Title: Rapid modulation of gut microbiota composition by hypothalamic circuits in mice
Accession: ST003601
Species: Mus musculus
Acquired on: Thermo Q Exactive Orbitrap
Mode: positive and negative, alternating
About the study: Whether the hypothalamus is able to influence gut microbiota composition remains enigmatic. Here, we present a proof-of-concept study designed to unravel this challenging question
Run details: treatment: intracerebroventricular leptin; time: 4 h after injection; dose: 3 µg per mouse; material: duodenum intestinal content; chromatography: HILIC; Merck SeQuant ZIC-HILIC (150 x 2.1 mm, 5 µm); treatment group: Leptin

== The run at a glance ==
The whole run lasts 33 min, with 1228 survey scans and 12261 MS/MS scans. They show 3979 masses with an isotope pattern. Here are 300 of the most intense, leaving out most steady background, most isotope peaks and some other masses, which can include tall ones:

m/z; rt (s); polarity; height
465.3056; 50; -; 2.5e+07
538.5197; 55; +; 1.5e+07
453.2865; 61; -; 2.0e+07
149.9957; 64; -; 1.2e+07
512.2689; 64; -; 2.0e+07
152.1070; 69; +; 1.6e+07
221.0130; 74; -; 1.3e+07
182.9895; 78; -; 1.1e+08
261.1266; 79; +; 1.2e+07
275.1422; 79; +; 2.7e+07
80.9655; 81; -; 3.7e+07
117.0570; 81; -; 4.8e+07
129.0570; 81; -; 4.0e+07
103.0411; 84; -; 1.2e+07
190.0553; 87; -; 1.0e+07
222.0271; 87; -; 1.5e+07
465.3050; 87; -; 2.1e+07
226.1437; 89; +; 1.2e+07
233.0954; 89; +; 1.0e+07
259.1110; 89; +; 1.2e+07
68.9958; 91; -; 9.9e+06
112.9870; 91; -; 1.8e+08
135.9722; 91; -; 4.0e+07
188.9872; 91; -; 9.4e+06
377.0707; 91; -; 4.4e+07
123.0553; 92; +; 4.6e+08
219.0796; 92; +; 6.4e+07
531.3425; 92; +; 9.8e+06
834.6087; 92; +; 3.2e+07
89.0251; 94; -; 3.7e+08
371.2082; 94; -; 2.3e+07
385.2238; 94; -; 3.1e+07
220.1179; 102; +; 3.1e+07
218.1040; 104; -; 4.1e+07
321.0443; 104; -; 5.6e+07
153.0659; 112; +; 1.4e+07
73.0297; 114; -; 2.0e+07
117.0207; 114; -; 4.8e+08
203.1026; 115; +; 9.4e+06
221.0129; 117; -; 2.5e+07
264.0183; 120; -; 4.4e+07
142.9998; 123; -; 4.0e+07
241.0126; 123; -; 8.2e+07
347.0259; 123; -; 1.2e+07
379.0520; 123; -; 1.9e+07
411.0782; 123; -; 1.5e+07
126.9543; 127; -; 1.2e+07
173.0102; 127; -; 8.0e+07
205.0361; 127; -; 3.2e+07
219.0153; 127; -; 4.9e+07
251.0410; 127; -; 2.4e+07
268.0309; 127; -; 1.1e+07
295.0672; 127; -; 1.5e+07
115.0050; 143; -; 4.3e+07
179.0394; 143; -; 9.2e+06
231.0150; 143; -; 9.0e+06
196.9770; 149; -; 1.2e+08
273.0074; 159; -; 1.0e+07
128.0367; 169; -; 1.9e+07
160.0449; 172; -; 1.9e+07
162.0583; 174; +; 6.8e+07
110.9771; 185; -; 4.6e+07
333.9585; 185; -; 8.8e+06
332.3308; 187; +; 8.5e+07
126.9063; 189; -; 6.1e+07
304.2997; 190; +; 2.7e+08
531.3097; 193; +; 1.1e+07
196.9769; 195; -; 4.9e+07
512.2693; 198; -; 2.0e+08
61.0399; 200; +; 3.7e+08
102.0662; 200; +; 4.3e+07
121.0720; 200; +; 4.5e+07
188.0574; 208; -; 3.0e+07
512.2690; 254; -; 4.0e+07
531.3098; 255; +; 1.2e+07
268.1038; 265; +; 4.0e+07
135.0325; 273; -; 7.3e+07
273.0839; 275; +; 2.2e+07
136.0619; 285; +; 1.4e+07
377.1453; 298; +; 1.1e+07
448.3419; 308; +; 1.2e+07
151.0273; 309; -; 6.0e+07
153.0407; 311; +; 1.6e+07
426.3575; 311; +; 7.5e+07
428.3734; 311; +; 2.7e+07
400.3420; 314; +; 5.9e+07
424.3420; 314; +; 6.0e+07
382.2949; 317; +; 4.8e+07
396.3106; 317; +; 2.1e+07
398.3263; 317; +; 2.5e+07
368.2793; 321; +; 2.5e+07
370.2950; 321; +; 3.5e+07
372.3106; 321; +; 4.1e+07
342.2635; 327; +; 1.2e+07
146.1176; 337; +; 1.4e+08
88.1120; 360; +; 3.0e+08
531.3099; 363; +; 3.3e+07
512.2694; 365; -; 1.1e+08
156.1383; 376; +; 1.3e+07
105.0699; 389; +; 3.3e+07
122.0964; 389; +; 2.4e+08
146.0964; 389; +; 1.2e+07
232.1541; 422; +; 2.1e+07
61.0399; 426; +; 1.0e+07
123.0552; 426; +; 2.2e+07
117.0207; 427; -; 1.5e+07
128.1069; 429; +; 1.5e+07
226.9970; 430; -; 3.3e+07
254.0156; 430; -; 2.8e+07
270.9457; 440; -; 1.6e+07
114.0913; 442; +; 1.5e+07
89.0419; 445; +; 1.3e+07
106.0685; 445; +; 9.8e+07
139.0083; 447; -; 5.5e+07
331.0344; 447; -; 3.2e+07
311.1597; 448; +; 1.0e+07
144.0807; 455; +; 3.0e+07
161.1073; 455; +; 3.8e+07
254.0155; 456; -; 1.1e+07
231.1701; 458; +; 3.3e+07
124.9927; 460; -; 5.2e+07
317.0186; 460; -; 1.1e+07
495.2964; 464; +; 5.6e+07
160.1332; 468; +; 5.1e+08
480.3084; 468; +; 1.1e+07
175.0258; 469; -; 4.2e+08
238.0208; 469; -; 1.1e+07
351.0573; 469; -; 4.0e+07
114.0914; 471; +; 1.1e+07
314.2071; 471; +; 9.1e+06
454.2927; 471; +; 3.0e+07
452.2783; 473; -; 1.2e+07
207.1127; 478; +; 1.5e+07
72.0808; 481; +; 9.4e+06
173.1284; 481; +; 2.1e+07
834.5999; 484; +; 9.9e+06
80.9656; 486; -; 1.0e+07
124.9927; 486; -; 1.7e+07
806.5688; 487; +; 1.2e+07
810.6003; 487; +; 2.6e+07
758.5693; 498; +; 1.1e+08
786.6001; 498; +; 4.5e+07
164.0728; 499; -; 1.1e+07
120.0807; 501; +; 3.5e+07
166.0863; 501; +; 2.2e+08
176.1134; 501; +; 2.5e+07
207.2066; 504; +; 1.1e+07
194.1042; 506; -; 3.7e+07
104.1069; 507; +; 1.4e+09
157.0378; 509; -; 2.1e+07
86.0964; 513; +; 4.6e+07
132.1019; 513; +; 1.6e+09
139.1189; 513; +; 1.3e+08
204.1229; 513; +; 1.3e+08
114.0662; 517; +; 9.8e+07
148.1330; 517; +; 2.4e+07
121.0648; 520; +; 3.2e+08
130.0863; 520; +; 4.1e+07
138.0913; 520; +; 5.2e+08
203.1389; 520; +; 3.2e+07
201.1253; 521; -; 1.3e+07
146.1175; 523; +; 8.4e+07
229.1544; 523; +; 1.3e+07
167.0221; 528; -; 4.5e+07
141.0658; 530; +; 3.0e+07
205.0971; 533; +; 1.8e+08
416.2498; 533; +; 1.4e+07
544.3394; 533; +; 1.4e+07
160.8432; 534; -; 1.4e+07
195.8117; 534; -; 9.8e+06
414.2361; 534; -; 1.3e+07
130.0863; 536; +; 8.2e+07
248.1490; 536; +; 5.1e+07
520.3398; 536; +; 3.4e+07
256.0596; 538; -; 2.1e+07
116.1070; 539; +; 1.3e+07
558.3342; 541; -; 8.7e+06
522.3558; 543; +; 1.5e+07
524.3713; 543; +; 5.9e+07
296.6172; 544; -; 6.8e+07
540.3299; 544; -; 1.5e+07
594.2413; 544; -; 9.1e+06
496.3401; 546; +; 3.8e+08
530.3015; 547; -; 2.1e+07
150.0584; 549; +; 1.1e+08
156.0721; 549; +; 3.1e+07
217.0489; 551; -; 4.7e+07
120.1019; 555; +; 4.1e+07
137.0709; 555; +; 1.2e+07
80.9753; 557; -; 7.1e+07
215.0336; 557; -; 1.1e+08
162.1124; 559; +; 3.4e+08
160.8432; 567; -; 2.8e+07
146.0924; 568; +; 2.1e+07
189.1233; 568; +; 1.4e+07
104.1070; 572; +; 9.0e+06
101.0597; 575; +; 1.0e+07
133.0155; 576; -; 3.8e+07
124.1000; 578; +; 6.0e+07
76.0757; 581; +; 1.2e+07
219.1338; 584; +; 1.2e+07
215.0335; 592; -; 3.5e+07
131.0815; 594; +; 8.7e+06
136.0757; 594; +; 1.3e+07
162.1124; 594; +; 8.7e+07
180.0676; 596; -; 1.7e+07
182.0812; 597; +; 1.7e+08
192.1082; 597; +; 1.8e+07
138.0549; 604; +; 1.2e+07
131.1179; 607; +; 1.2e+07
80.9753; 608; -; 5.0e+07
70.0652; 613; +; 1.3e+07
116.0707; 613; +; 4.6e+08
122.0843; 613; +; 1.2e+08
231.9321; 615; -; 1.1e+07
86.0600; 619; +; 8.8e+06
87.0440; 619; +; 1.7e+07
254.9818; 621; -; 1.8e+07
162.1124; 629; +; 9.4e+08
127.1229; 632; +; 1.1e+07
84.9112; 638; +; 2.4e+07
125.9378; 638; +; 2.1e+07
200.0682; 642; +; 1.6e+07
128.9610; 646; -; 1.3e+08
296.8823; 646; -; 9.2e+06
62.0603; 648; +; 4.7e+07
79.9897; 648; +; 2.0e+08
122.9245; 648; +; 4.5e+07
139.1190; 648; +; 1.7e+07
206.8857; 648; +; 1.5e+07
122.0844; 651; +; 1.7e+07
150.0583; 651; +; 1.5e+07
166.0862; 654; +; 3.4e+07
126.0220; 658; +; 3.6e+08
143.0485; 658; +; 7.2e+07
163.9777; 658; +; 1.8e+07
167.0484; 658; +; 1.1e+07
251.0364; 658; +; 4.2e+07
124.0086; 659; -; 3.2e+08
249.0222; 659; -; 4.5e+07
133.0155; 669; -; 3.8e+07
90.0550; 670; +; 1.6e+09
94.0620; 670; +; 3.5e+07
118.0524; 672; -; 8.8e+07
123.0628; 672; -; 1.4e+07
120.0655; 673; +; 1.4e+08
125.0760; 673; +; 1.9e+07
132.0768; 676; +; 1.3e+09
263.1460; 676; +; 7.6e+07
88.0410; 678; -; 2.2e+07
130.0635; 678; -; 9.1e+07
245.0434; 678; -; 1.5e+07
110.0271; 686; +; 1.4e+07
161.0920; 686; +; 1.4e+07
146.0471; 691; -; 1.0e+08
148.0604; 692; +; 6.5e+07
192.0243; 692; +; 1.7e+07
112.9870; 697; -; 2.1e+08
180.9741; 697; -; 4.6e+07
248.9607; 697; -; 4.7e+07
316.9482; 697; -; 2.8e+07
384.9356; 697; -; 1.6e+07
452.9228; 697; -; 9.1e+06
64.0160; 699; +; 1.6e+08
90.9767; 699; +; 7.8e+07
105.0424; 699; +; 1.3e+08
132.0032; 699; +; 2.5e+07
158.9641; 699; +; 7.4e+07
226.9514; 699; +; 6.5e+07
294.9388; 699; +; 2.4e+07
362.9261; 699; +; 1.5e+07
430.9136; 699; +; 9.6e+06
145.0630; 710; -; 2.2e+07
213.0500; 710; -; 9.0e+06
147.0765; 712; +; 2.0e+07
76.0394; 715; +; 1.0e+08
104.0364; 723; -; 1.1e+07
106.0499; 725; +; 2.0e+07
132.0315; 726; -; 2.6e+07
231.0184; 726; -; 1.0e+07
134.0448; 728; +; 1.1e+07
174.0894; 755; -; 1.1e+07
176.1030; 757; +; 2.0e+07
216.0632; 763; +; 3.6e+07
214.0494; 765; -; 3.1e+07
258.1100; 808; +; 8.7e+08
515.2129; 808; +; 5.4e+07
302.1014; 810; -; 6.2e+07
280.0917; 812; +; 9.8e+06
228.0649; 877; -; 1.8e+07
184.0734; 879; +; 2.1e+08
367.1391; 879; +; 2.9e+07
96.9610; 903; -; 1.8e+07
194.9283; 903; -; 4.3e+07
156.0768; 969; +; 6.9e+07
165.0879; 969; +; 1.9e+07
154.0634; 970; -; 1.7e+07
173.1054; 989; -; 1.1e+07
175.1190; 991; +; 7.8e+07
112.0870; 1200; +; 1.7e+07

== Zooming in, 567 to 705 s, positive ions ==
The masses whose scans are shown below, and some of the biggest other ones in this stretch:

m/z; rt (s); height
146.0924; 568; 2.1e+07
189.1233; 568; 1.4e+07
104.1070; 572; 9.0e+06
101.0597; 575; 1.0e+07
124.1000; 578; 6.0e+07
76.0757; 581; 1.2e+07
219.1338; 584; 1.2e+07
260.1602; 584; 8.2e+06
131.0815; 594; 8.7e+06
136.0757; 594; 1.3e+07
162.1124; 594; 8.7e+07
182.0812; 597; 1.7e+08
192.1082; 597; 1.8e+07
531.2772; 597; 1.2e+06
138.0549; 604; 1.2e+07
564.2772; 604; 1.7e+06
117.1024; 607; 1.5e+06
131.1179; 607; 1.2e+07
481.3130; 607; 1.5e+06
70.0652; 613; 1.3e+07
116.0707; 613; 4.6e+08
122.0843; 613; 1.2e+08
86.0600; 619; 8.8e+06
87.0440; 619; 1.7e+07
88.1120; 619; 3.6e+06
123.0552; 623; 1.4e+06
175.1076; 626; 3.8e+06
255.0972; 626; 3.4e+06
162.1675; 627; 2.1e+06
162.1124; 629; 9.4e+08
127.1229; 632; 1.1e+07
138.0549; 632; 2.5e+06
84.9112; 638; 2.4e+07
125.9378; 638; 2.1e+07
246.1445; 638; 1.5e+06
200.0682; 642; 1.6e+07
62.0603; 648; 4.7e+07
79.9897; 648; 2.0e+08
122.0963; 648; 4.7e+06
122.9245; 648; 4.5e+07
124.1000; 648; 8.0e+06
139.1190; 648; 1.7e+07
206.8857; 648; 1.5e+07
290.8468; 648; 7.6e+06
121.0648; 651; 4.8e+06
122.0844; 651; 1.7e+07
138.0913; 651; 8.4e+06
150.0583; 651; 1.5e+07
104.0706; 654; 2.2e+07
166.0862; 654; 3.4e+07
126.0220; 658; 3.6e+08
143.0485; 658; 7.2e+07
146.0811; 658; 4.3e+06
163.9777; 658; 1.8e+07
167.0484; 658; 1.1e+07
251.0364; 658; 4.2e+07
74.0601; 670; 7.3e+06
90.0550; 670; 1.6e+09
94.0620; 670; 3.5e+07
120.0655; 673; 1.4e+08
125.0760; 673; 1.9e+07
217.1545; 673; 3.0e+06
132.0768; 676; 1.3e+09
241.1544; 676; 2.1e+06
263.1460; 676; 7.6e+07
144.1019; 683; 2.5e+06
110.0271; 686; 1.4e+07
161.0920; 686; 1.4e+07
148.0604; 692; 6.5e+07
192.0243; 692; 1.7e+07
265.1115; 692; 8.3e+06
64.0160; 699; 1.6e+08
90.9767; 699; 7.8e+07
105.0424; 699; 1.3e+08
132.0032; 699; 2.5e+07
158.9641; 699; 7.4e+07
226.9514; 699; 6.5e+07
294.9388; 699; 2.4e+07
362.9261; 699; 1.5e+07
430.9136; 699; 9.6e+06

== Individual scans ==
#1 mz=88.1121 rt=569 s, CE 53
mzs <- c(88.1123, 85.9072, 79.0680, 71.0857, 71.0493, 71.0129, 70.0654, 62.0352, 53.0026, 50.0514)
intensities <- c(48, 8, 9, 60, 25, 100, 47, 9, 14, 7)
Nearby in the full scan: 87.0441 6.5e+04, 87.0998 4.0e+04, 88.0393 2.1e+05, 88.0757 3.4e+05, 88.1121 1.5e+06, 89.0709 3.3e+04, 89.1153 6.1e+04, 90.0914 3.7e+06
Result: Precursor loses NH3 to 71.0857. Composition C5H14N+; not identified further.

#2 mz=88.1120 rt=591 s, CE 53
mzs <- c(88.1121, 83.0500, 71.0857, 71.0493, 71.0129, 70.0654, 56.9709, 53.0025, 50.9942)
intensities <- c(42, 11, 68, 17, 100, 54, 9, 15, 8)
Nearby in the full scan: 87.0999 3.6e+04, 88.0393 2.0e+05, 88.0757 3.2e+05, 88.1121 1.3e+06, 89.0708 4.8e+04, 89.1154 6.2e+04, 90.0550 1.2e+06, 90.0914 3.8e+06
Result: Precursor loses NH3 to 71.0857. Composition C5H14N+; not identified further.

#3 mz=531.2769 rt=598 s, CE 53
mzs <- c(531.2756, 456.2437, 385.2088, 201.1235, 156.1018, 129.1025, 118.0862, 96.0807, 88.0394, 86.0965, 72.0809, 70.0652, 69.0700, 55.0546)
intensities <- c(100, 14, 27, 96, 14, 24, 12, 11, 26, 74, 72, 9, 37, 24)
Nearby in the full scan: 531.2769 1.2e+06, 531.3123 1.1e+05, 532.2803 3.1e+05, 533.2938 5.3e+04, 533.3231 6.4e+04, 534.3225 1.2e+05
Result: Ion formula probably C22H39N6O9+. This spectrum alone may not be enough to confirm it. Estimated probability 0.81.

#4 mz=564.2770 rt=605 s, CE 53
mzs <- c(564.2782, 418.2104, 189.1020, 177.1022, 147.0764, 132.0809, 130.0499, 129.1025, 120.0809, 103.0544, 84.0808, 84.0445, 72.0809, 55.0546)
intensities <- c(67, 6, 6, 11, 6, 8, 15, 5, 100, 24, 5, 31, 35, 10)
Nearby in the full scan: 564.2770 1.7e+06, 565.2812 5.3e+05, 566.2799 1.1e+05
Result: Small ions: 130.0499 C5H8NO3+, 120.0809 C8H10N+, 103.0544 C8H7+, 84.0445 C4H6NO+, 72.0809 C4H10N+. Formula candidates: C24H42N3O12+, score 0.42. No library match.

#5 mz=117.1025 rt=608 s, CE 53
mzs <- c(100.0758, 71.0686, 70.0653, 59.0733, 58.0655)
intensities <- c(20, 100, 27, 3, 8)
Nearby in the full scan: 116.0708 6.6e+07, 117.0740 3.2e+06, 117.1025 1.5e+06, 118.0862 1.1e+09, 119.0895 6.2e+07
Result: Small ions: 100.0758 C5H10NO+, 70.0653 C4H8N+, 58.0655 C3H8N+. No confident formula. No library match. The spectrum may be mixed.

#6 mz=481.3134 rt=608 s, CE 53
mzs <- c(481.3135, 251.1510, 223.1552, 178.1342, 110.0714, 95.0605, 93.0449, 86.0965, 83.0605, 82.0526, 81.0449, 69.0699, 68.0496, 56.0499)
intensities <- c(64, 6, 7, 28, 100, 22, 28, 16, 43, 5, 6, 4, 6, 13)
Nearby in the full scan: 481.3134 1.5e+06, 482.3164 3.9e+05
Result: Small ions: 110.0714 C5H8N3+, 95.0605 C5H7N2+, 93.0449 C5H5N2+, 86.0965 C5H12N+, 83.0605 C4H7N2+. Formula candidates: C23H41N6O5+, score 0.35. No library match.

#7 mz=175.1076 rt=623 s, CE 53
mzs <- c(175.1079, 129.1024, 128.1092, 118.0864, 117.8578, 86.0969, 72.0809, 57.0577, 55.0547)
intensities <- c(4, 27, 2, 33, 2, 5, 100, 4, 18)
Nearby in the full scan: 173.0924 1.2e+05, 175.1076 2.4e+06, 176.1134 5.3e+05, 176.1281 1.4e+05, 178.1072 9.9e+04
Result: C7H14N2O3, seen as [M+H]+. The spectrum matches Gly-Val, CC(C)C(NC(=O)CN)C(=O)O (MSI level 2).

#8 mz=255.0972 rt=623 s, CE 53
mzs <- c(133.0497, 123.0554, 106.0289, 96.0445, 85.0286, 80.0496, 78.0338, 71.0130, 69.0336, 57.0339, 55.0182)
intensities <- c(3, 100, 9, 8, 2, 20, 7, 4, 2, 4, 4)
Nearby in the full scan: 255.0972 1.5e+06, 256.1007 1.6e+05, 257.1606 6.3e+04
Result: Putatively Nicotinamide riboside (C11H15N2O5, [M]+): NC(=O)c1ccc[n+](C2OC(CO)C(O)C2O)c1

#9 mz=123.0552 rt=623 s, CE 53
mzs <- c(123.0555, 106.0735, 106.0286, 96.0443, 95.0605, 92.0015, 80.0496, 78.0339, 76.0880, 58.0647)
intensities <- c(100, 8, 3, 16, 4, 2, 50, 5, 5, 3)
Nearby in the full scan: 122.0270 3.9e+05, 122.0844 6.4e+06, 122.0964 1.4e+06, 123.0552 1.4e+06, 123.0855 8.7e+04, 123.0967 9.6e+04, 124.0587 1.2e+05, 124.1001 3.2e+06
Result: Composition C6H7N2O+; not identified further. Estimated probability 1.00.

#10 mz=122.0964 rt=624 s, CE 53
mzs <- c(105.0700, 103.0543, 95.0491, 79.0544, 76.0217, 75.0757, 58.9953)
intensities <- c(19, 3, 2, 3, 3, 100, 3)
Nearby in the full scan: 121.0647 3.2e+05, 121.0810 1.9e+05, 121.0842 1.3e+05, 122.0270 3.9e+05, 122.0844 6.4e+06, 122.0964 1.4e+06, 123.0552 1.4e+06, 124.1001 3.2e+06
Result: Ion formula probably C8H12N+. This scan alone may not settle the call. Some main peaks are unassigned, so the spectrum may be mixed. The spectrum may be mixed.

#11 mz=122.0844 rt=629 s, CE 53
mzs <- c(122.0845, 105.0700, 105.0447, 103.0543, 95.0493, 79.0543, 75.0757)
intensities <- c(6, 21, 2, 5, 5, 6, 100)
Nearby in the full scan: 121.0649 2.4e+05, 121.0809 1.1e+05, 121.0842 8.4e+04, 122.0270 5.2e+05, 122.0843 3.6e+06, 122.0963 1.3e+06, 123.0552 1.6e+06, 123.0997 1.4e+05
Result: Small ions: 79.0543 C6H7+. No confident formula. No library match.

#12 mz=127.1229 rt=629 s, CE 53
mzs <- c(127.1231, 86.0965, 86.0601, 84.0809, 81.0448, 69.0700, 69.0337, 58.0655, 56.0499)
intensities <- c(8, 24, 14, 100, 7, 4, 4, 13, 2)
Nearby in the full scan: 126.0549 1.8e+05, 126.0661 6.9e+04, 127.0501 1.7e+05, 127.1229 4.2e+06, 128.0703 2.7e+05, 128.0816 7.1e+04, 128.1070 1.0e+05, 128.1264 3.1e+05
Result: C7H15N2+; most likely C7H14N2 as [M+H]+. No structure assigned. Estimated probability 0.72.

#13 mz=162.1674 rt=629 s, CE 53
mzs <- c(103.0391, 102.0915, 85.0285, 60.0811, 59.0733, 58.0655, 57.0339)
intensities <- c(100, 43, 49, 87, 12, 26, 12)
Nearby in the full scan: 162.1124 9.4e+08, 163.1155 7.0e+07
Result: No confident formula. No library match. The spectrum may be mixed.

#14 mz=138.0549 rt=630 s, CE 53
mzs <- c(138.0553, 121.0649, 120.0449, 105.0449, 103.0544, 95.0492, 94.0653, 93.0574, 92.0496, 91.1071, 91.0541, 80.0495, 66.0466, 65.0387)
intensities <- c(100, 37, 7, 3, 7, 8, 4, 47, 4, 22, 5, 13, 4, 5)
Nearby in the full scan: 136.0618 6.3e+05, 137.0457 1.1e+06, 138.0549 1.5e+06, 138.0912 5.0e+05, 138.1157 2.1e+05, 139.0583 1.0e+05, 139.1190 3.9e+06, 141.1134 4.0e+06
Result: Composition C7H8NO2+; not identified further. Estimated probability 1.00.

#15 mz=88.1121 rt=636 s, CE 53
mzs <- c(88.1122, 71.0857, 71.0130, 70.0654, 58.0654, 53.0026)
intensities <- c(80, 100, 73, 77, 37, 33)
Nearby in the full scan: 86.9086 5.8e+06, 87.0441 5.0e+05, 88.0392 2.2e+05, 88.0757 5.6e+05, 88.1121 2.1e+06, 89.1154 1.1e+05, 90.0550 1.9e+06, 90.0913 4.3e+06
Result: Precursor loses NH3 to 71.0857. C5H14N+; most likely C5H13N as [M+H]+. No structure assigned.

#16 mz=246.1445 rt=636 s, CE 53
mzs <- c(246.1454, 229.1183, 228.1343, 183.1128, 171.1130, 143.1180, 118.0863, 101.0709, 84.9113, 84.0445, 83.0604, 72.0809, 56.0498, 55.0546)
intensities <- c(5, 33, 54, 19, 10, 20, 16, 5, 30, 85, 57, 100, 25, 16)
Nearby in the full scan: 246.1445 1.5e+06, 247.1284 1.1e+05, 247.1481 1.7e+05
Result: C10H20N3O4+; most likely C10H19N3O4 as [M+H]+. No structure assigned. Estimated probability 0.97.
Ranked candidates for C10H19N3O4 [M+H]+:
  Glutaminyl-Valine, CC(C)C(NC(=O)C(N)CCC(N)=O)C(=O)O: 45%
  not listed: 55%

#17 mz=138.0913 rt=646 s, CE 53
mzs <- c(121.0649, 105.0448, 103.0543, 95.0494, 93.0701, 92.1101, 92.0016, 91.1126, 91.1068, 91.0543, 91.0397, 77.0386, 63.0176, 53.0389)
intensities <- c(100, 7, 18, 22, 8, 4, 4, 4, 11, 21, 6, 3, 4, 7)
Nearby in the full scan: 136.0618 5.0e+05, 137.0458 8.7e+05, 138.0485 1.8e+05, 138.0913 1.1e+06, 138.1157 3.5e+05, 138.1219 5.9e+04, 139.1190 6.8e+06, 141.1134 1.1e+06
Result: Composition C8H12NO+; not identified further. Estimated probability 1.00.

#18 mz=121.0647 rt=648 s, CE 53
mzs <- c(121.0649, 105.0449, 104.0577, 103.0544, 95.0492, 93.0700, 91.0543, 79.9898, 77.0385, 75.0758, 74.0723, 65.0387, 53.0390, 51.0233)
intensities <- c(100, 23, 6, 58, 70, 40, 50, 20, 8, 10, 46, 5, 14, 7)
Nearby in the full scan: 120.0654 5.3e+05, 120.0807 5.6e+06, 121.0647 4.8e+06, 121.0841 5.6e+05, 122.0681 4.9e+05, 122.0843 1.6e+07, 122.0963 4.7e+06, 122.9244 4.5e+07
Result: Composition C8H9O+; not identified further. Estimated probability 1.00.

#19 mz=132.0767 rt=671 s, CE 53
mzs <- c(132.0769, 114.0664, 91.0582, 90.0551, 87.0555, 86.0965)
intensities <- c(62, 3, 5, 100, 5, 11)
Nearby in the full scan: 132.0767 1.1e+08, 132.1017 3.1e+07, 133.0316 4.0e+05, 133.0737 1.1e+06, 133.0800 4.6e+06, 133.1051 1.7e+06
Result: Level 2: Creatine | C4H9N3O2 | [M+H]+ | CN(CC(=O)O)C(=N)N

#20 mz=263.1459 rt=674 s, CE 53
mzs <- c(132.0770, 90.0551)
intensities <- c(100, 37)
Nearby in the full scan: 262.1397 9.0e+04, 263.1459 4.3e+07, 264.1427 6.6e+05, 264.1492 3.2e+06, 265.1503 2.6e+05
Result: Elutes with scan 19, and the two masses fit one molecule, C4H9N3O2, as [M+H]+ there and [2M+H]+ here. So this ion is probably C8H19N6O4+.

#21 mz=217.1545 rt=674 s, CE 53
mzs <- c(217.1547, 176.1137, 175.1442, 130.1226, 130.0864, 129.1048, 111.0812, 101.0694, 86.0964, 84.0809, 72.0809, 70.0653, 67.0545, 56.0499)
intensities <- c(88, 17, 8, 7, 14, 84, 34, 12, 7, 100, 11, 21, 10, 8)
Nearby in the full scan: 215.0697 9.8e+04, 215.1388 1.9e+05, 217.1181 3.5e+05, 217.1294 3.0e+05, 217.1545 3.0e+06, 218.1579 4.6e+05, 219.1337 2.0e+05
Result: C10H21N2O3+; most likely C10H20N2O3 as [M+H]+. No structure assigned. Estimated probability 0.98. Likely class: Carboxylic acids and derivatives.
Ranked candidates for C10H20N2O3 [M+H]+:
  N2-acetyl,N6,N6-dimethyllysine, CC(=O)NC(CCCCN(C)C)C(=O)O: 48%
  not listed: 52%

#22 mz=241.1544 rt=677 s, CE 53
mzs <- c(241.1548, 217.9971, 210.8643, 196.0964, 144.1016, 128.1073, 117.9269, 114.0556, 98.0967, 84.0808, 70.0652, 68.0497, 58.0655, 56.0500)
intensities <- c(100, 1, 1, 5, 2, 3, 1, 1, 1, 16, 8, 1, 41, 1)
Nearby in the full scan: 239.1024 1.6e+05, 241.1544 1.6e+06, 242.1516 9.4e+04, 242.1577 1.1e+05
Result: Composition C12H21N2O3+; not identified further. Estimated probability 1.00.

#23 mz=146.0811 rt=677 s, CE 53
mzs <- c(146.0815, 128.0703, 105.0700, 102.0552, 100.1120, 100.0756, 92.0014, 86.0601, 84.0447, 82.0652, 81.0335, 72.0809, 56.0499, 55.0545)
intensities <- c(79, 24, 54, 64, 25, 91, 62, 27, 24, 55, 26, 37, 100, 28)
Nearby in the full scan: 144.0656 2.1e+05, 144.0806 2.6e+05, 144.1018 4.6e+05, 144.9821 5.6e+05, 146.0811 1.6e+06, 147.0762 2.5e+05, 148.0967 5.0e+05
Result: C6H12NO3+; most likely C6H11NO3 as [M+H]+. No structure assigned. Estimated probability 0.77.
Ranked candidates for C6H11NO3 [M+H]+:
  2-amino-5-hydroxyhex-5-enoic acid, C=C(O)CCC(N)C(=O)O: 13%
  4-amino-5-hydroxyhex-5-enoic acid, C=C(O)C(N)CCC(=O)O: 6%
  2-(ethylideneamino)-3-hydroxybutanoic acid, CC=NC(C(=O)O)C(C)O: 5%
  2-amino-3-methyl-5-oxopentanoic acid, CC(CC=O)C(N)C(=O)O: 4%
  not listed: 72%

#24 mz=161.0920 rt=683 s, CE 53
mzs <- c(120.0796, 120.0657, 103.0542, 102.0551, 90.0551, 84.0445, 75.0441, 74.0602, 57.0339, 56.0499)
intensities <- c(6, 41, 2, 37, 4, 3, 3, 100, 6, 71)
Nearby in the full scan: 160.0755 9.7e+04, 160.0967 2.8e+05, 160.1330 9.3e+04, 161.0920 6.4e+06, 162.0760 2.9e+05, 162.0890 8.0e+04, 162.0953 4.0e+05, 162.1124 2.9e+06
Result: Composition C6H13N2O3+; not identified further. Estimated probability 1.00.

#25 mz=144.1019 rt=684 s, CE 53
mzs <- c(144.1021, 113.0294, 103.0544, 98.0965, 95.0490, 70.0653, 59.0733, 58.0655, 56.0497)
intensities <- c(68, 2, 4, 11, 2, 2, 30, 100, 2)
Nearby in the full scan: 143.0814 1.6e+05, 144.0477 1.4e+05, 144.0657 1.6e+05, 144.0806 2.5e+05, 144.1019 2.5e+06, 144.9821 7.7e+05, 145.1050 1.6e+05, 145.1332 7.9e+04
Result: Composition C7H14NO2+; not identified further. Estimated probability 1.00.

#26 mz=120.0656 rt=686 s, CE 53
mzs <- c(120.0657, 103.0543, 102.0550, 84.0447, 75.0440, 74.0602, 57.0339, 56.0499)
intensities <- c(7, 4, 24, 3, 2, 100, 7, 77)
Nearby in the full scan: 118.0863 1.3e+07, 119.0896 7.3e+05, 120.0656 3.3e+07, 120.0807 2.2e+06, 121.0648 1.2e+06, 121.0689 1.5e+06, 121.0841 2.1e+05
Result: Composition C4H10NO3+; not identified further. Estimated probability 1.00.

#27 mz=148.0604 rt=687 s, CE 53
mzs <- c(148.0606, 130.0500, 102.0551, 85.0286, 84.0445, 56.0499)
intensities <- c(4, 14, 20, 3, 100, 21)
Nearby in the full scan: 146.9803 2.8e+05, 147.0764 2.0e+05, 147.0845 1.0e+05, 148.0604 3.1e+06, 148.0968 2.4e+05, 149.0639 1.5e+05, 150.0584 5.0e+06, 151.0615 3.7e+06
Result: glutamic acid, NC(CCC(=O)O)C(=O)O; C5H9NO4, [M+H]+. No standard was run. Estimated probability 0.93. Likely class: Carboxylic acids and derivatives.
Ranked candidates for C5H9NO4 [M+H]+:
  glutamic acid, NC(CCC(=O)O)C(=O)O: 93%
  not listed: 7%

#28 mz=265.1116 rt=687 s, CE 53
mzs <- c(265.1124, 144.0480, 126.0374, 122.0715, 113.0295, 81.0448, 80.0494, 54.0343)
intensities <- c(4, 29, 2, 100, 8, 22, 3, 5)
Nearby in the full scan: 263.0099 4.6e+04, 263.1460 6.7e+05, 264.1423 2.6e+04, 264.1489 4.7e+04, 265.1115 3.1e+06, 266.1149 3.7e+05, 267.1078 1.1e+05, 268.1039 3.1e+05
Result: C12H17N4OS, seen as [M]+. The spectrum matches Thiamine, Cc1ncc(C[n+]2csc(CCO)c2C)c(=N)[nH]1 (MSI level 2).

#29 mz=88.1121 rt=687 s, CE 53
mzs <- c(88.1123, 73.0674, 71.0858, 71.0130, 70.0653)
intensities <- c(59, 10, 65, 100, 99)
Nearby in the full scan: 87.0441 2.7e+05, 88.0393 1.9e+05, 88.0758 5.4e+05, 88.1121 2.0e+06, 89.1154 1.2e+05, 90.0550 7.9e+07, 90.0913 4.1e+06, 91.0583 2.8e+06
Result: Precursor loses NH3 to 71.0858. Composition C5H14N+; not identified further.

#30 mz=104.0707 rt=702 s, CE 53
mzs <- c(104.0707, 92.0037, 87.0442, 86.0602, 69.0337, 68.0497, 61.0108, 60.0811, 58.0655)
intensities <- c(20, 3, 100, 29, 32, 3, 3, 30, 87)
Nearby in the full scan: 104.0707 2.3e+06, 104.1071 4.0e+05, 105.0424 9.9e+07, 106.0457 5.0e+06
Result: C4H10NO2+; most likely C4H9NO2 as [M+H]+. No structure assigned. Estimated probability 0.88.

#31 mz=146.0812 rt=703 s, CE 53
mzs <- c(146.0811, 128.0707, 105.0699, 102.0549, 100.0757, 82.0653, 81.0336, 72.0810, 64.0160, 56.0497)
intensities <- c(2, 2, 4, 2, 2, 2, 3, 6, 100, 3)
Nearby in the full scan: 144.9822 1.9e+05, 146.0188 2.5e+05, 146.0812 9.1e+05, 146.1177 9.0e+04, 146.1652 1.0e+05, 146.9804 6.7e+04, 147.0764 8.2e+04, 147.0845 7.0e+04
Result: Composition C6H12NO3+; not identified further. Estimated probability 0.99.

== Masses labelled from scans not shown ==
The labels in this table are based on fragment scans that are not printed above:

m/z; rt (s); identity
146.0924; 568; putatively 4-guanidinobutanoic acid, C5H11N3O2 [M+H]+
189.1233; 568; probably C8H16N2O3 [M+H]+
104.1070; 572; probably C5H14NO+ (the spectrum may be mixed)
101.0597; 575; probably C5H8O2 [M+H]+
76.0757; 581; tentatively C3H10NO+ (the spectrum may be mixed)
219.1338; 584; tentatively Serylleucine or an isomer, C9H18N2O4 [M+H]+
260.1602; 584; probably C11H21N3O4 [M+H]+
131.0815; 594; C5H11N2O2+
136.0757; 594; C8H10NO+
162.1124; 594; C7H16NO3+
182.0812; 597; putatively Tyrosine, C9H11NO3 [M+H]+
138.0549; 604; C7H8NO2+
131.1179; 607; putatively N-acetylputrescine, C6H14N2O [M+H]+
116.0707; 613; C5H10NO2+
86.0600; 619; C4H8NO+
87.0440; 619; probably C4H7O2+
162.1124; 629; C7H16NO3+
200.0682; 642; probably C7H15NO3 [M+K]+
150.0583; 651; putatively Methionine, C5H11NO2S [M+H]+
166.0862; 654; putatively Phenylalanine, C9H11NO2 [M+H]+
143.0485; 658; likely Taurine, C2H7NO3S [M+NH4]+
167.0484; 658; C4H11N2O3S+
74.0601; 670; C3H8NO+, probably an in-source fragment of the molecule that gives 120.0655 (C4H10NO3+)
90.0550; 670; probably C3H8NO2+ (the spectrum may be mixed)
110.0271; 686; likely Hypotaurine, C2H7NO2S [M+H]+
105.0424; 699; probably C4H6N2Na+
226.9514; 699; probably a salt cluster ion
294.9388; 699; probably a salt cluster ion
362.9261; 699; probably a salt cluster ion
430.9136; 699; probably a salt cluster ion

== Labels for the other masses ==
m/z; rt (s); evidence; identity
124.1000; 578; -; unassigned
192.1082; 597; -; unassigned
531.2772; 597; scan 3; tentatively C22H39N6O9+
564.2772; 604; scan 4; unassigned
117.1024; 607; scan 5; unassigned
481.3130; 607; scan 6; unassigned
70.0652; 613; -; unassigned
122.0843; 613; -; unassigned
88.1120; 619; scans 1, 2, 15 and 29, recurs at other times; probably C5H13N [M+H]+ (perhaps background, or a peak's tail)
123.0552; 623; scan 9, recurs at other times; C6H7N2O+ (perhaps background, or a peak's tail)
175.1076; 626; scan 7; putatively Gly-Val, C7H14N2O3 [M+H]+
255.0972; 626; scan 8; putatively Nicotinamide riboside, C11H15N2O5 [M]+
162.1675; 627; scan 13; unassigned
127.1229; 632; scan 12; probably C7H14N2 [M+H]+
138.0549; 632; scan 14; C7H8NO2+
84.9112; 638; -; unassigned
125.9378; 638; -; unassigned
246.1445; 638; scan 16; probably C10H19N3O4 [M+H]+
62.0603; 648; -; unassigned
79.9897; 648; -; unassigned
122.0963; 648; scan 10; tentatively C8H12N+ (the spectrum may be mixed)
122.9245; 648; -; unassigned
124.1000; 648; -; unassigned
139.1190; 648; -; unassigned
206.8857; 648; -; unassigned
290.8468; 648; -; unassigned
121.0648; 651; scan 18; C8H9O+
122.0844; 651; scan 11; unassigned
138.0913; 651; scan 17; C8H12NO+
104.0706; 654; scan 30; probably C4H9NO2 [M+H]+
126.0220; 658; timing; probably [M+H]+ of the molecule that gives 143.0485 (likely Taurine)
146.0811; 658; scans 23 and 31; probably C6H11NO3 [M+H]+
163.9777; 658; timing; probably [M+K]+ of the molecule that gives 143.0485 (likely Taurine)
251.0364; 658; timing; probably [2M+H]+ of the molecule that gives 143.0485 (likely Taurine)
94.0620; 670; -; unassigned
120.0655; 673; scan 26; C4H10NO3+
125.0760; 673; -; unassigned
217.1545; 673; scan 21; probably C10H20N2O3 [M+H]+
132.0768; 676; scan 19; putatively Creatine, C4H9N3O2 [M+H]+
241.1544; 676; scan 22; C12H21N2O3+
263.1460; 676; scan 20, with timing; probably [2M+H]+ of the molecule that gives 132.0768 (putatively Creatine)
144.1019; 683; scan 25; C7H14NO2+
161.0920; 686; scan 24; C6H13N2O3+
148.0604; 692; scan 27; glutamic acid, C5H9NO4 [M+H]+
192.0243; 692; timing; probably [M+2Na-H]+ of the molecule that gives 148.0604 (glutamic acid)
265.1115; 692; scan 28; putatively Thiamine, C12H17N4OS [M]+
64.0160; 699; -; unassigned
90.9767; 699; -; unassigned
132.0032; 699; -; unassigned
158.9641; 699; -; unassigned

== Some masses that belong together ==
- At 658 s, 4 masses probably come from one molecule, likely Taurine (C2H7NO3S): 143.0485 [M+NH4]+, 126.0220 [M+H]+, 163.9777 [M+K]+ and 251.0364 [2M+H]+.
- At 676 s, 2 masses probably come from one molecule, putatively Creatine (C4H9N3O2): 132.0768 [M+H]+ and 263.1460 [2M+H]+.
- At 692 s, 2 masses probably come from one molecule, glutamic acid (C5H9NO4): 148.0604 [M+H]+ and 192.0243 [M+2Na-H]+.